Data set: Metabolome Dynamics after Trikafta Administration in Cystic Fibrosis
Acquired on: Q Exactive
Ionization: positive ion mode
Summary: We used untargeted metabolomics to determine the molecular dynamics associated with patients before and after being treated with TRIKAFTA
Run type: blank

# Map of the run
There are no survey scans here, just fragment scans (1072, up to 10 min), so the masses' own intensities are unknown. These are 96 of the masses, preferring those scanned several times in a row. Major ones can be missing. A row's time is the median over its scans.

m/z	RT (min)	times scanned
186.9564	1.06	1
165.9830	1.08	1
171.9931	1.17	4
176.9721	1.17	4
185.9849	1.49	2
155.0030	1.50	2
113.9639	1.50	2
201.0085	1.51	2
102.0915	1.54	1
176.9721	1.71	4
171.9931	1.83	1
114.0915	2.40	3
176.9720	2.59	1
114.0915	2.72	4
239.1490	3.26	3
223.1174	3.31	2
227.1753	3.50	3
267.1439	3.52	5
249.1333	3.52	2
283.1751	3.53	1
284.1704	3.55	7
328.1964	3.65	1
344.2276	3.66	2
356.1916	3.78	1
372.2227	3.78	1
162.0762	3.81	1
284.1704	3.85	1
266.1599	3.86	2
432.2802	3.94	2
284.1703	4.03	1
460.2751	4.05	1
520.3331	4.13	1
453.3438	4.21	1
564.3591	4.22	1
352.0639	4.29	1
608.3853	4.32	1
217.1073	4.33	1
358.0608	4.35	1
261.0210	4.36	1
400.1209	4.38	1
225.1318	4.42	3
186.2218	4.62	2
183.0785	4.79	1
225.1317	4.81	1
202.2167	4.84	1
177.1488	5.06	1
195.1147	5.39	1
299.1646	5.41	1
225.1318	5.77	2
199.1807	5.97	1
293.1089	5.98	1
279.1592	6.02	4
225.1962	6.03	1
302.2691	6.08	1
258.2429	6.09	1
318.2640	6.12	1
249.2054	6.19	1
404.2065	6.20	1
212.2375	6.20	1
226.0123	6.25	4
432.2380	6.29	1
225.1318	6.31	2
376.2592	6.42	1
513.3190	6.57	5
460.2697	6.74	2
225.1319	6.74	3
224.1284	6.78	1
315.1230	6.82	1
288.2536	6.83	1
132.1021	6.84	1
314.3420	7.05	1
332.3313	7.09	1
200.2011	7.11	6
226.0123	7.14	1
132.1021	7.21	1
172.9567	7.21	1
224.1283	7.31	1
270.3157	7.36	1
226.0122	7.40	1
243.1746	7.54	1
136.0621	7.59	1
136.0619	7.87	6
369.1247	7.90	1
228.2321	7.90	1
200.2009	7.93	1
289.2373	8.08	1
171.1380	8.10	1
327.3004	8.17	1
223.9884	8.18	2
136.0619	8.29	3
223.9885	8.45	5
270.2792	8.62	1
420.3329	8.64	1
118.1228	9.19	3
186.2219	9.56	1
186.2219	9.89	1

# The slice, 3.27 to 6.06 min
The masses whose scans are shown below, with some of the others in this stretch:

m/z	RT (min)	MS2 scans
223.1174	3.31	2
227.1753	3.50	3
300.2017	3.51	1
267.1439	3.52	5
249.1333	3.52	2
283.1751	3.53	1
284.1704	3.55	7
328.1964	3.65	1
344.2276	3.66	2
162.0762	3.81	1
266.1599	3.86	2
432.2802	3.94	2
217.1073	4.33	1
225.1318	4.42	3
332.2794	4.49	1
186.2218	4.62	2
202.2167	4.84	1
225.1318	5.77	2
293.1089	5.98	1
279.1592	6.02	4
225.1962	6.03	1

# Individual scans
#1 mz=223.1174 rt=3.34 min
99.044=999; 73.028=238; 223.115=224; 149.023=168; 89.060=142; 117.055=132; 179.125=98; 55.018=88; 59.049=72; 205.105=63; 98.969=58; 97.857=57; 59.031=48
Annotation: C9H19O6+; most likely C9H18O6 as [M+H]+. No structure assigned. Estimated probability 0.98.
Chance of each structure for C9H18O6 [M+H]+:
  0.07 O=C(CCOCCOCCO)OCCO (in silico)
  0.07 O=C(CCO)OCCOCCOCCO (in silico)
  0.05 2-[1,1-bis(2-hydroxyethoxy)prop-1-en-2-yloxy]ethanol, CC(OCCO)=C(OCCO)OCCO
  0.81 other
Peak assignments:
  m/z 55.018 C3H3O+
  m/z 59.049 C3H7O+
  m/z 73.028 C3H5O2+
  m/z 89.060 C4H9O2+
  m/z 99.044 C5H7O2+
  m/z 117.055 C5H9O3+
  m/z 223.115 C9H19O6+ (precursor)

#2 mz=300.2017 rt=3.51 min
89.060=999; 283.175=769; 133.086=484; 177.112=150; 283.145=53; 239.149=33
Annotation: C12H26O7, seen as [M+NH4]+; assigned to Hexaethylene glycol, OCCOCCOCCOCCOCCOCCO. Estimated probability 0.94.
Chance of each structure for C12H26O7 [M+NH4]+:
  0.94 Hexaethylene glycol, OCCOCCOCCOCCOCCOCCO
  0.06 other
Peak assignments:
  m/z 89.060 C4H9O2+ from *CCOCCO
  m/z 133.086 C6H13O3+ from *CCOCCOCCO
  m/z 283.175 C12H27O7+ (loss of NH3)

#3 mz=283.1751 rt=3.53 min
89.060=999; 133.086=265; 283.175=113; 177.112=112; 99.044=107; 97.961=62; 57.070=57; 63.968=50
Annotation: Elutes with scan 2, and the two masses fit one molecule, C12H26O7, as [M+NH4]+ there and [M+H]+ here. The ion is then C12H27O7+.
Peak assignments:
  m/z 57.070 C4H9+
  m/z 89.060 C4H9O2+
  m/z 99.044 C5H7O2+
  m/z 133.086 C6H13O3+
  m/z 177.112 C8H17O4+
  m/z 283.175 C12H27O7+ (precursor)

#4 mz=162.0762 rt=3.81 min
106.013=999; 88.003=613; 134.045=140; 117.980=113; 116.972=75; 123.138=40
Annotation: C6H12NO4+; most likely C6H11NO4 as [M+H]+. No structure assigned. Estimated probability 0.97.
Chance of each structure for C6H11NO4 [M+H]+:
  0.35 ethyl N-ethoxycarbonylcarbamate, CCOC(=O)NC(=O)OCC
  0.03 1,2-diethoxy-1-nitroethene, CCOC=C(OCC)[N+](=O)[O-]
  0.62 other
Peak assignments:
  m/z 88.003 C2H2NO3+ (loss of C4H10O)
  m/z 106.013 C2H4NO4+ (loss of C4H8)
  m/z 134.045 C4H8NO4+ (loss of C2H4)

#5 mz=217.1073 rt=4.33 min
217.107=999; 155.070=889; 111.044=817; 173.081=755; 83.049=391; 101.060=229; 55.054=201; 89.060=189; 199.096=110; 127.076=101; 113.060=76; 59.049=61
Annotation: Composition C10H17O5+; not identified further. Estimated probability 0.99.
Peak assignments:
  m/z 55.054 C4H7+
  m/z 59.049 C3H7O+
  m/z 83.049 C5H7O+
  m/z 89.060 C4H9O2+
  m/z 101.060 C5H9O2+
  m/z 111.044 C6H7O2+
  m/z 113.060 C6H9O2+
  m/z 127.076 C7H11O2+ (loss of C3H6O3)
  m/z 155.070 C8H11O3+ (loss of C2H6O2)
  m/z 173.081 C8H13O4+ (loss of C2H4O)
  m/z 199.096 C10H15O4+ (loss of H2O)
  m/z 217.107 C10H17O5+ (precursor)

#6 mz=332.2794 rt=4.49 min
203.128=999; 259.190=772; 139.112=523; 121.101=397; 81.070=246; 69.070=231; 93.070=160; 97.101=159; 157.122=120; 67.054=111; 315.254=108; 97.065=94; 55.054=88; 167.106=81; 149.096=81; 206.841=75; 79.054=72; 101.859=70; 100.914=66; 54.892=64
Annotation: C18H34O4, seen as [M+NH4]+; assigned to Dibutyl sebacate, CCCCOC(=O)CCCCCCCCC(=O)OCCCC. Estimated probability 0.94. Class: Fatty Acyls.
Chance of each structure for C18H34O4 [M+NH4]+:
  0.94 Dibutyl sebacate, CCCCOC(=O)CCCCCCCCC(=O)OCCCC
  0.06 other
Peak assignments:
  m/z 55.054 C4H7+
  m/z 67.054 C5H7+
  m/z 69.070 C5H9+
  m/z 79.054 C6H7+
  m/z 81.070 C6H9+
  m/z 93.070 C7H9+
  m/z 97.065 C6H9O+
  m/z 97.101 C7H13+
  m/z 121.101 C9H13+
  m/z 139.112 C9H15O+
  m/z 149.096 C10H13O+
  m/z 157.122 C9H17O2+ from *CCCCC(=O)OCCCC
  m/z 167.106 C10H15O2+
  m/z 203.128 C10H19O4+
  m/z 259.190 C14H27O4+ from *OC(=O)CCCCCCCCC(=O)OCCCC
  m/z 315.254 C18H35O4+ (loss of NH3)

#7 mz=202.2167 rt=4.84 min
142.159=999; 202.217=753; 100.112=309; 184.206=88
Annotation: C12H28NO+; most likely C12H27NO as [M+H]+. No structure assigned. Estimated probability 0.96. Class: Organonitrogen compounds.
Chance of each structure for C12H27NO [M+H]+:
  0.11 4-(dibutylamino)butan-2-ol, CCCCN(CCCC)CCC(C)O (in silico)
  0.89 other
Peak assignments:
  m/z 100.112 C6H14N+
  m/z 142.159 C9H20N+ (loss of C3H8O)
  m/z 184.206 C12H26N+ (loss of H2O)
  m/z 202.217 C12H28NO+ (precursor)

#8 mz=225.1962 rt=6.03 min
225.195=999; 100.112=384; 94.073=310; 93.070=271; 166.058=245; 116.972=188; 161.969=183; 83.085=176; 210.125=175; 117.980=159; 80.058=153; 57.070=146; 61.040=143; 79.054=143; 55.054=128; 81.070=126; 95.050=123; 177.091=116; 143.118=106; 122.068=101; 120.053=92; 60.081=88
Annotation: C13H24N2O, seen as [M+H]+; assigned to Dicyclohexylurea, O=C(NC1CCCCC1)NC1CCCCC1. Estimated probability 0.90. Class: Organic carbonic acids and derivatives.
Chance of each structure for C13H24N2O [M+H]+:
  0.90 Dicyclohexylurea, O=C(NC1CCCCC1)NC1CCCCC1
  0.10 other
Peak assignments:
  m/z 55.054 C4H7+
  m/z 57.070 C4H9+
  m/z 60.081 C3H10N+
  m/z 79.054 C6H7+
  m/z 81.070 C6H9+
  m/z 83.085 C6H11+ from *C1CCCCC1
  m/z 93.070 C7H9+
  m/z 95.050 C6H7O+
  m/z 100.112 C6H14N+ from *NC1CCCCC1
  m/z 143.118 C7H15N2O+ from *NC(=O)NC1CCCCC1
  m/z 225.195 C13H25N2O+ (precursor)

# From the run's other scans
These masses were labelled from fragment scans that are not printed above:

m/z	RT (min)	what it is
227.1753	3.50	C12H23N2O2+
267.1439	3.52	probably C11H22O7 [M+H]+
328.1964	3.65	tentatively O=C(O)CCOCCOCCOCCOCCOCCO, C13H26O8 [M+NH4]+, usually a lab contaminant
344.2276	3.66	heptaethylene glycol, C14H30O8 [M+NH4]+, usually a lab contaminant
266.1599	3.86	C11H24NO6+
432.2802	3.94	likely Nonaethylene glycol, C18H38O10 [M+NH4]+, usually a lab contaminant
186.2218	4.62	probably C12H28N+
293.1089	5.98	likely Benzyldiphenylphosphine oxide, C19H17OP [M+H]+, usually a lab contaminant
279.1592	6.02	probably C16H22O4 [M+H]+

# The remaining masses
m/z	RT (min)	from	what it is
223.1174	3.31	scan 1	probably C9H18O6 [M+H]+
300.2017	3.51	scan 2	Hexaethylene glycol, C12H26O7 [M+NH4]+, usually a lab contaminant
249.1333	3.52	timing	probably [M+H-H2O]+ of the molecule that gives 267.1439 (C11H22O7)
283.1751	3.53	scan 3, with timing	probably [M+H]+ of the molecule that gives 300.2017 (Hexaethylene glycol), usually a lab contaminant
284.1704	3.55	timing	probably [M+NH4]+ of the molecule that gives 267.1439 (C11H22O7)
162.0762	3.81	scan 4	probably C6H11NO4 [M+H]+
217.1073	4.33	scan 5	C10H17O5+
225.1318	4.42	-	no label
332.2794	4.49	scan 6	Dibutyl sebacate, C18H34O4 [M+NH4]+, usually a lab contaminant
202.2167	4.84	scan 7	probably C12H27NO [M+H]+
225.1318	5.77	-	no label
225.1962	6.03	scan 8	Dicyclohexylurea, C13H24N2O [M+H]+, usually a lab contaminant

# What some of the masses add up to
- At 3.51 min, 2 masses probably come from one molecule, Hexaethylene glycol (C12H26O7), usually a lab contaminant: 300.2017 [M+NH4]+ and 283.1751 [M+H]+.
- At 3.52 min, 3 masses probably come from one molecule, C11H22O7: 267.1439 [M+H]+, 284.1704 [M+NH4]+ and 249.1333 [M+H-H2O]+.